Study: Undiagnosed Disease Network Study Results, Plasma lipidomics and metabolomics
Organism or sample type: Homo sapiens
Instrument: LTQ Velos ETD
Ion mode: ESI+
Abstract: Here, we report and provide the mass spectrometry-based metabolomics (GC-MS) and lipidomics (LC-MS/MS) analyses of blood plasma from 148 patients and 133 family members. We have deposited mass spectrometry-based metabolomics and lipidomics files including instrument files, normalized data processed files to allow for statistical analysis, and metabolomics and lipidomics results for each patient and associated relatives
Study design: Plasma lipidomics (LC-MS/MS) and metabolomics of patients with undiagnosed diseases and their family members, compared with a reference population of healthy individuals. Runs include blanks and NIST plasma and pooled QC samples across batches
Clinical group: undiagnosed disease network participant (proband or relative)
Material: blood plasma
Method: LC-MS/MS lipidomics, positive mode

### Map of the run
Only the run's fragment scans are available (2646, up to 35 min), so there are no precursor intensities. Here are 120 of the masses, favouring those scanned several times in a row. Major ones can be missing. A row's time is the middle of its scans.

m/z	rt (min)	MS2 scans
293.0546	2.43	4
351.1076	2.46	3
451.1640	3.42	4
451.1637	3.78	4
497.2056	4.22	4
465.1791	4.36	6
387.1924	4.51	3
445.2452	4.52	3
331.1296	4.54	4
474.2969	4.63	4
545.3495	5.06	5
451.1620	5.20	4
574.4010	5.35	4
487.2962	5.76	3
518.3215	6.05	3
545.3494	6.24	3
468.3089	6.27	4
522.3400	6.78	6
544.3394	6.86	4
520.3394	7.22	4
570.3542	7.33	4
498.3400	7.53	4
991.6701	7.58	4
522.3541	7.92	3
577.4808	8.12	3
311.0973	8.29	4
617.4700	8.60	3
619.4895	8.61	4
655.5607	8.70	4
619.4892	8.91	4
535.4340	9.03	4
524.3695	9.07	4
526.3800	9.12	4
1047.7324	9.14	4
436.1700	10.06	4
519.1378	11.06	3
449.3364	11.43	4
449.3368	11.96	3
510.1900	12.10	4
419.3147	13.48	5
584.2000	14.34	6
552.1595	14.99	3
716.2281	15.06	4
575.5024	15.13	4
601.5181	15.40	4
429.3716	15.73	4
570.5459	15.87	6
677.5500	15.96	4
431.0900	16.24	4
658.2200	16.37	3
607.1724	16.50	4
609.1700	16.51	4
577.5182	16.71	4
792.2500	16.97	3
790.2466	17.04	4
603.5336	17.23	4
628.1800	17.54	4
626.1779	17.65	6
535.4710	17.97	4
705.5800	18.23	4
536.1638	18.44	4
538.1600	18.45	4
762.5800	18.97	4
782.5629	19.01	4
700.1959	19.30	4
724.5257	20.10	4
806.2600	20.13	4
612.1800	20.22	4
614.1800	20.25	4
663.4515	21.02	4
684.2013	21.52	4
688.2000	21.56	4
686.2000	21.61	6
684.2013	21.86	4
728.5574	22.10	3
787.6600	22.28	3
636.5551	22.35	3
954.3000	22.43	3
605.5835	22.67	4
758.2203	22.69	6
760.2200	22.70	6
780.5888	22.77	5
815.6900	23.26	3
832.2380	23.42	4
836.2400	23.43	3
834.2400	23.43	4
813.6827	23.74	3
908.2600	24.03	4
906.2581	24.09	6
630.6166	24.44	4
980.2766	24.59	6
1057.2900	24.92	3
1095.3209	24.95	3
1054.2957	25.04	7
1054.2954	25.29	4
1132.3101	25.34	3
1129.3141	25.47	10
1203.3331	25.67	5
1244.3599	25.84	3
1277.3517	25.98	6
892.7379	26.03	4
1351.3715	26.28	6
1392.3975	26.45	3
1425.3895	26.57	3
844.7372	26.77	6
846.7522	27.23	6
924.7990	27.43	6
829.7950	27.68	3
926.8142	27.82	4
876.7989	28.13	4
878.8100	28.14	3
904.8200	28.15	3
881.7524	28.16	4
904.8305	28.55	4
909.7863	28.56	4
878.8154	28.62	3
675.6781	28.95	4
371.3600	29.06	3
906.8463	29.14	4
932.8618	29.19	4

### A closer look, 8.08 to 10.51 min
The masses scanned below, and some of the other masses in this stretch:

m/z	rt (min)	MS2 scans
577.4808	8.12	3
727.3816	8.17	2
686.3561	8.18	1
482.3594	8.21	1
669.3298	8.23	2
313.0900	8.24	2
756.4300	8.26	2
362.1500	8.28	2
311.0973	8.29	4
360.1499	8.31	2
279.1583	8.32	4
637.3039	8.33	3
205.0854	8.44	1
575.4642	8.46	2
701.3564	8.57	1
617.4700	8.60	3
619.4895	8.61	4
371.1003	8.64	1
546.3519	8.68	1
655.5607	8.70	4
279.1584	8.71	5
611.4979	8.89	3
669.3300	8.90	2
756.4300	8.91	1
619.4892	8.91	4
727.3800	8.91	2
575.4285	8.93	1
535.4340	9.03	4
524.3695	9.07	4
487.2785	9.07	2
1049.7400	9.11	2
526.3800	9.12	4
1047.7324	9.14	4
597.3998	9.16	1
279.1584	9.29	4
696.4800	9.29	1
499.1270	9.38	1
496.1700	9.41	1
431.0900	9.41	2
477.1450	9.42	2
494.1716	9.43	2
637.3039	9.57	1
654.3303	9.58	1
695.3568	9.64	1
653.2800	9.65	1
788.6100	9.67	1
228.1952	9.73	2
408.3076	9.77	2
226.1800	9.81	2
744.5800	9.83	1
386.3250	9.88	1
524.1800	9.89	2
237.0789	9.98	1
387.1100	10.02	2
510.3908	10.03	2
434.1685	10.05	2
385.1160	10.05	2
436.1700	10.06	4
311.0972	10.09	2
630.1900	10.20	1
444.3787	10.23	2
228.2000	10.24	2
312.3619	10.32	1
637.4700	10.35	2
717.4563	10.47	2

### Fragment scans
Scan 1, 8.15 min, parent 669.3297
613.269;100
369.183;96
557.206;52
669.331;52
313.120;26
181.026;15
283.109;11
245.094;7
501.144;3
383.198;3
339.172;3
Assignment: Neutral losses: C4H8 to 613.269. Ranked ion formulas (unconfirmed): C41H46N2NaO5+ 0.16.

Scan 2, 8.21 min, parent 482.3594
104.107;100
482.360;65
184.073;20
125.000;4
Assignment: Likely the lipid LPC O-16:0 (C24H52NO6P, [M+H]+).
Assigned peaks: 104.107 = C5H14NO+; 125.000 = C2H6O4P+; 184.073 = C5H15NO4P+; 482.360 = C24H53NO6P+ (precursor)

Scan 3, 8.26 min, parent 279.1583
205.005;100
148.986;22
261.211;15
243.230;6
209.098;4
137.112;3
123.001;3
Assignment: Composition C16H23O4+; not identified further. This scan alone may not settle the call. Much of the strong signal is not assigned to this ion.

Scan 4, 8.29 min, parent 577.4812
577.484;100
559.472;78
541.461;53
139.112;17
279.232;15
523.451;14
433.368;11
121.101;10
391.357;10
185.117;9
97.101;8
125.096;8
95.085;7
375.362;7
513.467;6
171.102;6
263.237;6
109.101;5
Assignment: Composition C36H65O5+; not identified further.
Assigned peaks: 95.085 = C7H11+; 97.101 = C7H13+; 109.101 = C8H13+; 121.101 = C9H13+; 125.096 = C8H13O+; 139.112 = C9H15O+; 171.102 = C9H15O3+; 185.117 = C10H17O3+; 263.237 = C18H31O+; 279.232 = C18H31O2+; 375.362 = C26H47O+; 391.357 = C26H47O2+ (loss of C10H18O3); 433.368 = C28H49O3+ (loss of C8H16O2); 513.467 = C35H61O2+ (loss of CH2O2 + H2O); 523.451 = C36H59O2+ (loss of 3 H2O); 541.461 = C36H61O3+ (loss of 2 H2O); 559.472 = C36H63O4+ (loss of H2O); 577.484 = C36H65O5+ (precursor)

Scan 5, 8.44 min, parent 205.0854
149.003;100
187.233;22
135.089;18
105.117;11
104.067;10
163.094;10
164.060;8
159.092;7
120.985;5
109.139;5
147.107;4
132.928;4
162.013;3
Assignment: Tentative composition C12H13O3+. This scan alone may not settle the call. Much of the strong signal is not assigned to this ion.

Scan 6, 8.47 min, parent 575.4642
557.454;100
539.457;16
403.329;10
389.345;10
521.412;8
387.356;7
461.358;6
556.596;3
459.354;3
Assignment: Composition C36H63O5+; not identified further. This scan alone may not settle the call.
Assigned peaks: 557.454 = C36H61O4+ (loss of H2O)

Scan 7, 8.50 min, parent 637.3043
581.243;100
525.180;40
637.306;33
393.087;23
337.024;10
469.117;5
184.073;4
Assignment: [M+H]+ of C33H50O8P2; best candidate, uncertain: CC(C)(C)c1ccc(OP2(=O)OCC3(CO2)COP(=O)(Oc2ccc(C(C)(C)C)cc2C(C)(C)C)OC3)c(C(C)(C)C)c1. This scan alone may not settle the call.
Assigned peaks: 337.024 = C11H15O8P2+; 393.087 = C15H23O8P2+; 469.117 = C21H27O8P2+ (loss of C12H24); 525.180 = C25H35O8P2+ (loss of C8H16); 581.243 = C29H43O8P2+ (loss of C4H8); 637.306 = C33H51O8P2+ (precursor)
Ranked candidates for C33H50O8P2 [M+H]+: CC(C)(C)c1ccc(OP2(=O)OCC3(CO2)COP(=O)(Oc2ccc(C(C)(C)C)cc2C(C)(C)C)OC3)c(C(C)(C)C)c1, p=0.60; none of these, p=0.40

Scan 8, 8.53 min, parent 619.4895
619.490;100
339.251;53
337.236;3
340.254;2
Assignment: Tentative composition C36H68NaO6+.
Assigned peaks: 337.236 = C18H34NaO4+; 339.251 = C18H36NaO4+; 619.490 = C36H68NaO6+ (precursor)

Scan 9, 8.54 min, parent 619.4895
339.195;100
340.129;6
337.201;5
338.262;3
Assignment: Tentative composition C36H68NaO6+. This scan alone may not settle the call.

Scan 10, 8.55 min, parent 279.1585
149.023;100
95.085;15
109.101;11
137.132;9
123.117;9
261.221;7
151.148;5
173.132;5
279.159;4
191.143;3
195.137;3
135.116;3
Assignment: Likely formula C16H22O4 ([M+H]+, ion C16H23O4+). Class: Benzene and substituted derivatives.
Assigned peaks: 95.085 = C7H11+ (loss of C9H12O4); 109.101 = C8H13+ (loss of C8H10O4); 123.117 = C9H15+ (loss of C7H8O4); 137.132 = C10H17+ (loss of C6H6O4); 149.023 = C8H5O3+ (loss of C8H18O); 151.148 = C11H19+ (loss of C5H4O4); 173.132 = C13H17+ (loss of C3H6O4); 279.159 = C16H23O4+ (precursor)

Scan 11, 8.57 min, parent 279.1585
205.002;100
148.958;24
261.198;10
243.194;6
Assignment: Composition C16H23O4+; not identified further. This scan alone may not settle the call. Much of the strong signal is not assigned to this ion.

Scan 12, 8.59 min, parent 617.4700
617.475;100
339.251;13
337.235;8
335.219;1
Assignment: Tentative composition C36H66NaO6+.
Assigned peaks: 337.235 = C18H34NaO4+; 339.251 = C18H36NaO4+; 617.475 = C36H66NaO6+ (precursor)

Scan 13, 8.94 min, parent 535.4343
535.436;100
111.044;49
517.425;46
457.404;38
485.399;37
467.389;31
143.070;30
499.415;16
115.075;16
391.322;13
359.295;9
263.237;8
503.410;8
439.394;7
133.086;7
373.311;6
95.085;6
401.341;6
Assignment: Tentative composition C33H59O5+.
Assigned peaks: 95.085 = C7H11+; 111.044 = C6H7O2+; 115.075 = C6H11O2+; 143.070 = C7H11O3+; 263.237 = C18H31O+; 359.295 = C24H39O2+ (loss of C9H20O3); 373.311 = C25H41O2+ (loss of C8H18O3); 401.341 = C27H45O2+ (loss of C6H14O3); 439.394 = C31H51O+; 457.404 = C31H53O2+ (loss of C2H6O3); 467.389 = C32H51O2+; 485.399 = C32H53O3+; 499.415 = C33H55O3+ (loss of 2 H2O); 503.410 = C32H55O4+ (loss of CH4O); 517.425 = C33H57O4+ (loss of H2O); 535.436 = C33H59O5+ (precursor)

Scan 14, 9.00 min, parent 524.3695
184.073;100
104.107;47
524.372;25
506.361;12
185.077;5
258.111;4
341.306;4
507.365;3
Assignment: Level 3: LPC 18:0 | C26H54NO7P | [M+H]+.
Assigned peaks: 104.107 = C5H14NO+; 184.073 = C5H15NO4P+; 506.361 = C26H53NO6P+ (loss of H2O); 524.372 = C26H55NO7P+ (precursor)

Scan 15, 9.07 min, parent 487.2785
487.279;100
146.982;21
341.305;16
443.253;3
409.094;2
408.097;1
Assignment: Likely formula C23H45O7P ([M+Na]+, ion C23H45NaO7P+). Class: Glycerophospholipids.
Assigned peaks: 146.982 = C2H5NaO4P+; 341.305 = C21H41O3+ (loss of C2H4NaO4P); 443.253 = C21H41NaO6P+ (loss of C2H4O); 487.279 = C23H45NaO7P+ (precursor)
Ranked candidates for C23H45O7P [M+Na]+: CCCCCCCCCCCCCCCCCC(=O)OCC(O)COP1(=O)OCCO1 (in silico), p=0.19; none of these, p=0.81

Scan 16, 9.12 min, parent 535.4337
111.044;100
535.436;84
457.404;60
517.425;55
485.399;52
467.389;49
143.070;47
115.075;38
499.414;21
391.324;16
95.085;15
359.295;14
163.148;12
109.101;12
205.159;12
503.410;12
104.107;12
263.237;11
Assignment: Tentative composition C33H59O5+.
Assigned peaks: 95.085 = C7H11+; 109.101 = C8H13+; 111.044 = C6H7O2+; 115.075 = C6H11O2+; 143.070 = C7H11O3+; 163.148 = C12H19+; 205.159 = C14H21O+; 263.237 = C18H31O+; 359.295 = C24H39O2+ (loss of C9H20O3); 457.404 = C31H53O2+ (loss of C2H6O3); 467.389 = C32H51O2+; 485.399 = C32H53O3+; 499.414 = C33H55O3+ (loss of 2 H2O); 503.410 = C32H55O4+ (loss of CH4O); 517.425 = C33H57O4+ (loss of H2O); 535.436 = C33H59O5+ (precursor)

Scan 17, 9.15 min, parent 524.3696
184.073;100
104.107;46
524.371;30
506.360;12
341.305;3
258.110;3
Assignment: LPC 18:0, C26H54NO7P, [M+H]+; lysophosphatidylcholine by its class-specific fragments.
Assigned peaks: 104.107 = C5H14NO+; 184.073 = C5H15NO4P+; 506.360 = C26H53NO6P+ (loss of H2O); 524.371 = C26H55NO7P+ (precursor)

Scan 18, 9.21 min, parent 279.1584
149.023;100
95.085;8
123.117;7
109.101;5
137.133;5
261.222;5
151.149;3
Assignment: Formula C16H22O4, ion [M+H]+. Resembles Dibutyl phthalate (CCCCOC(=O)c1ccccc1C(=O)OCCCC) but not peak for peak; possibly an isomer.
Assigned peaks: 95.085 = C7H11+ (loss of C9H12O4); 109.101 = C8H13+ (loss of C8H10O4); 123.117 = C9H15+ (loss of C7H8O4); 137.133 = C10H17+ (loss of C6H6O4); 149.023 = C8H5O3+ (loss of C8H18O)

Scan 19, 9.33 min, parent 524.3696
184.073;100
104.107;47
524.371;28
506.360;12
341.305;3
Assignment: Level 3: LPC 18:0 | C26H54NO7P | [M+H]+.
Assigned peaks: 104.107 = C5H14NO+; 184.073 = C5H15NO4P+; 506.360 = C26H53NO6P+ (loss of H2O); 524.371 = C26H55NO7P+ (precursor)

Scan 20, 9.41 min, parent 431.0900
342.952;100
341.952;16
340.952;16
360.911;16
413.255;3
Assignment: Likely inorganic or metal-containing ion.

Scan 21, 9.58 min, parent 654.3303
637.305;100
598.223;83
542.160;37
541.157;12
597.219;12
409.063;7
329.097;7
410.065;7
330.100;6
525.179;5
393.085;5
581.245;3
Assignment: Tentative composition C33H54NO8P2+. The call may need more than this one scan.

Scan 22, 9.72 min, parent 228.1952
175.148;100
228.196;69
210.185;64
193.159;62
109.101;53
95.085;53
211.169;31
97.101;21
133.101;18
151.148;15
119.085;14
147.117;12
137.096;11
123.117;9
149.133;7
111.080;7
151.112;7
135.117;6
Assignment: Composition C13H26NO2+; not identified further. Class: Fatty Acyls.
Assigned peaks: 95.085 = C7H11+ (loss of C6H15NO2); 97.101 = C7H13+ (loss of C6H13NO2); 109.101 = C8H13+ (loss of C5H13NO2); 111.080 = C7H11O+ (loss of C6H15NO); 119.085 = C9H11+; 123.117 = C9H15+ (loss of C4H11NO2); 133.101 = C10H13+; 135.117 = C10H15+; 147.117 = C11H15+; 149.133 = C11H17+; 151.112 = C10H15O+; 151.148 = C11H19+ (loss of C2H7NO2); 175.148 = C13H19+ (loss of 2 H2O + NH3); 193.159 = C13H21O+ (loss of H2O + NH3); 210.185 = C13H24NO+ (loss of H2O); 211.169 = C13H23O2+ (loss of NH3); 228.196 = C13H26NO2+ (precursor)

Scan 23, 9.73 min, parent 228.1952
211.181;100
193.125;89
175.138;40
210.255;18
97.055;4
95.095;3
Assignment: Tentative composition C13H26NO2+. Much of the strong signal is not assigned to this ion.

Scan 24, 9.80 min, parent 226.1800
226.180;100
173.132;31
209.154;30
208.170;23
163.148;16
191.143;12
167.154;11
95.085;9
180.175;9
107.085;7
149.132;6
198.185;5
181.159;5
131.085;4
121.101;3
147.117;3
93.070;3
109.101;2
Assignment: Composition C13H24NO2+; not identified further.
Assigned peaks: 93.070 = C7H9+ (loss of C6H15NO2); 95.085 = C7H11+ (loss of C6H13NO2); 107.085 = C8H11+ (loss of C5H13NO2); 109.101 = C8H13+ (loss of C5H11NO2); 121.101 = C9H13+ (loss of C4H11NO2); 131.085 = C10H11+; 147.117 = C11H15+; 149.132 = C11H17+ (loss of C2H7NO2); 163.148 = C12H19+ (loss of CH5NO2); 173.132 = C13H17+ (loss of 2 H2O + NH3); 180.175 = C12H22N+ (loss of CH2O2); 181.159 = C12H21O+ (loss of CH3NO); 191.143 = C13H19O+ (loss of H2O + NH3); 198.185 = C12H24NO+ (loss of CO); 208.170 = C13H22NO+ (loss of H2O); 209.154 = C13H21O2+ (loss of NH3); 226.180 = C13H24NO2+ (precursor)

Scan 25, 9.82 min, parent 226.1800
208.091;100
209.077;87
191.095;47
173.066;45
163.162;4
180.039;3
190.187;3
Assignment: Composition C13H24NO2+; not identified further. This scan alone may not settle the call. Much of the strong signal is not assigned to this ion.

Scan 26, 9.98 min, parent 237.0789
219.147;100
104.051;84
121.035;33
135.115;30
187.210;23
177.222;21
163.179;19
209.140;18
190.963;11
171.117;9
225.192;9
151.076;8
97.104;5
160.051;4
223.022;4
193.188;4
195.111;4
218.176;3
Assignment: No confident match or formula.

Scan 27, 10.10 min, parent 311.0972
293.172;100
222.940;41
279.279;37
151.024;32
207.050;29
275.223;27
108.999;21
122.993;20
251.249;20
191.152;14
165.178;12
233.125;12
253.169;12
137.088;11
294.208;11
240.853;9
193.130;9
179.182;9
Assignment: Likely siloxane background ion. This scan alone may not settle the call.

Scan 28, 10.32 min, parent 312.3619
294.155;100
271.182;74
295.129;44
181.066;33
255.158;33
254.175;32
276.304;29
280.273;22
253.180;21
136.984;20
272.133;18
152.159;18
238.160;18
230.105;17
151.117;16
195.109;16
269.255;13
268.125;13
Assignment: Tentative composition C21H46N+. Much of the strong signal is not assigned to this ion.

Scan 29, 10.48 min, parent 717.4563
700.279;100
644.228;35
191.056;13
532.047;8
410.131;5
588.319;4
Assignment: Tentative composition C42H61N4O6+. This scan alone may not settle the call. Much of the strong signal is not assigned to this ion.

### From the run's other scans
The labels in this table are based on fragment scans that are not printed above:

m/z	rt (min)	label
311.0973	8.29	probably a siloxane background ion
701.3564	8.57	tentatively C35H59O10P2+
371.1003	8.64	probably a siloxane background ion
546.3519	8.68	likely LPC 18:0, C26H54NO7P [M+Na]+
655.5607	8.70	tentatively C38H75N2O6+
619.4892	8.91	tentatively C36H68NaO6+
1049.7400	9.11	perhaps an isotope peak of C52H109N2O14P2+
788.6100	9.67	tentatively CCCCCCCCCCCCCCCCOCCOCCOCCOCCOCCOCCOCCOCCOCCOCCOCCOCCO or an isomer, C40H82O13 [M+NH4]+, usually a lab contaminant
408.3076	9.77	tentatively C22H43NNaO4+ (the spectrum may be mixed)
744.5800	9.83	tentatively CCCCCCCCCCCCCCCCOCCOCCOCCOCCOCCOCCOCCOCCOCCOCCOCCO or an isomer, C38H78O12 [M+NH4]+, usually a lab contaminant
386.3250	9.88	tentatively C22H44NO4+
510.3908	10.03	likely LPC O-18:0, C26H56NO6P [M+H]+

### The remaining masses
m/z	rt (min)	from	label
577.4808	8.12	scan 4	C36H65O5+
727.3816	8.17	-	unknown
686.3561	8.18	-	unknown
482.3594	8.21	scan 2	likely LPC O-16:0, C24H52NO6P [M+H]+
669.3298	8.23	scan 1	unknown
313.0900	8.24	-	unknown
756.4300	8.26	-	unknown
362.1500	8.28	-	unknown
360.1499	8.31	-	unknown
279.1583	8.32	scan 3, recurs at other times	probably C16H23O4+ (the spectrum may be mixed) (perhaps background, or a peak's tail)
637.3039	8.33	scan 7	tentatively CC(C)(C)c1ccc(OP2(=O)OCC3(CO2)COP(=O)(Oc2ccc(C(C)(C)C)cc2C(C)(C)C)OC3)c(C(C)(C)C)c1, C33H50O8P2 [M+H]+, usually a lab contaminant
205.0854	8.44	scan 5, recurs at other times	tentatively C12H13O3+ (the spectrum may be mixed) (perhaps background, or a peak's tail)
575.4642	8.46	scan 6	probably C36H63O5+
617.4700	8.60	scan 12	tentatively C36H66NaO6+
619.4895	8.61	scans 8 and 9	tentatively C36H68NaO6+
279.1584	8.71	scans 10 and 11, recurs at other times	probably C16H22O4 [M+H]+ (perhaps background, or a peak's tail)
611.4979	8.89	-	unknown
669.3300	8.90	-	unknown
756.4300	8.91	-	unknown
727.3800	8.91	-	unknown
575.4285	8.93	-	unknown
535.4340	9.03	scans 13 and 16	tentatively C33H59O5+
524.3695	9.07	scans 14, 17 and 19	LPC 18:0, C26H54NO7P [M+H]+
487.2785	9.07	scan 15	probably C23H45O7P [M+Na]+
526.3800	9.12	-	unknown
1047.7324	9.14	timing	probably [2M+H]+ of the molecule that gives 524.3695 (LPC 18:0)
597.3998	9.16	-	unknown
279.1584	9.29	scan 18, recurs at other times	tentatively Dibutyl phthalate or an isomer, C16H22O4 [M+H]+, usually a lab contaminant (perhaps background, or a peak's tail)
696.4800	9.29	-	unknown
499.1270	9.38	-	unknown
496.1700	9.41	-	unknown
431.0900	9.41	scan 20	probably an inorganic or metal-containing ion
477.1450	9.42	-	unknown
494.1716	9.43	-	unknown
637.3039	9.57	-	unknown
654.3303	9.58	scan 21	tentatively C33H54NO8P2+
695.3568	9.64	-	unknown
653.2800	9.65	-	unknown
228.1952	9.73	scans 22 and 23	C13H26NO2+
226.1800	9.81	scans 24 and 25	C13H24NO2+
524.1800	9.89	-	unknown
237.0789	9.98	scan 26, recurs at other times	unknown (perhaps background, or a peak's tail)
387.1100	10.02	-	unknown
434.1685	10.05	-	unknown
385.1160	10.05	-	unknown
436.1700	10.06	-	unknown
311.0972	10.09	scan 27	probably a siloxane background ion
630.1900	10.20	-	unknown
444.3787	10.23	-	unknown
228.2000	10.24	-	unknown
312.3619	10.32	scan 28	tentatively C21H46N+ (the spectrum may be mixed)
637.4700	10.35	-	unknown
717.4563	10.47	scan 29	tentatively C42H61N4O6+ (the spectrum may be mixed)

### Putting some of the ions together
- At 9.07 min, 2 masses probably come from one molecule, LPC 18:0 (C26H54NO7P): 524.3695 [M+H]+ and 1047.7324 [2M+H]+.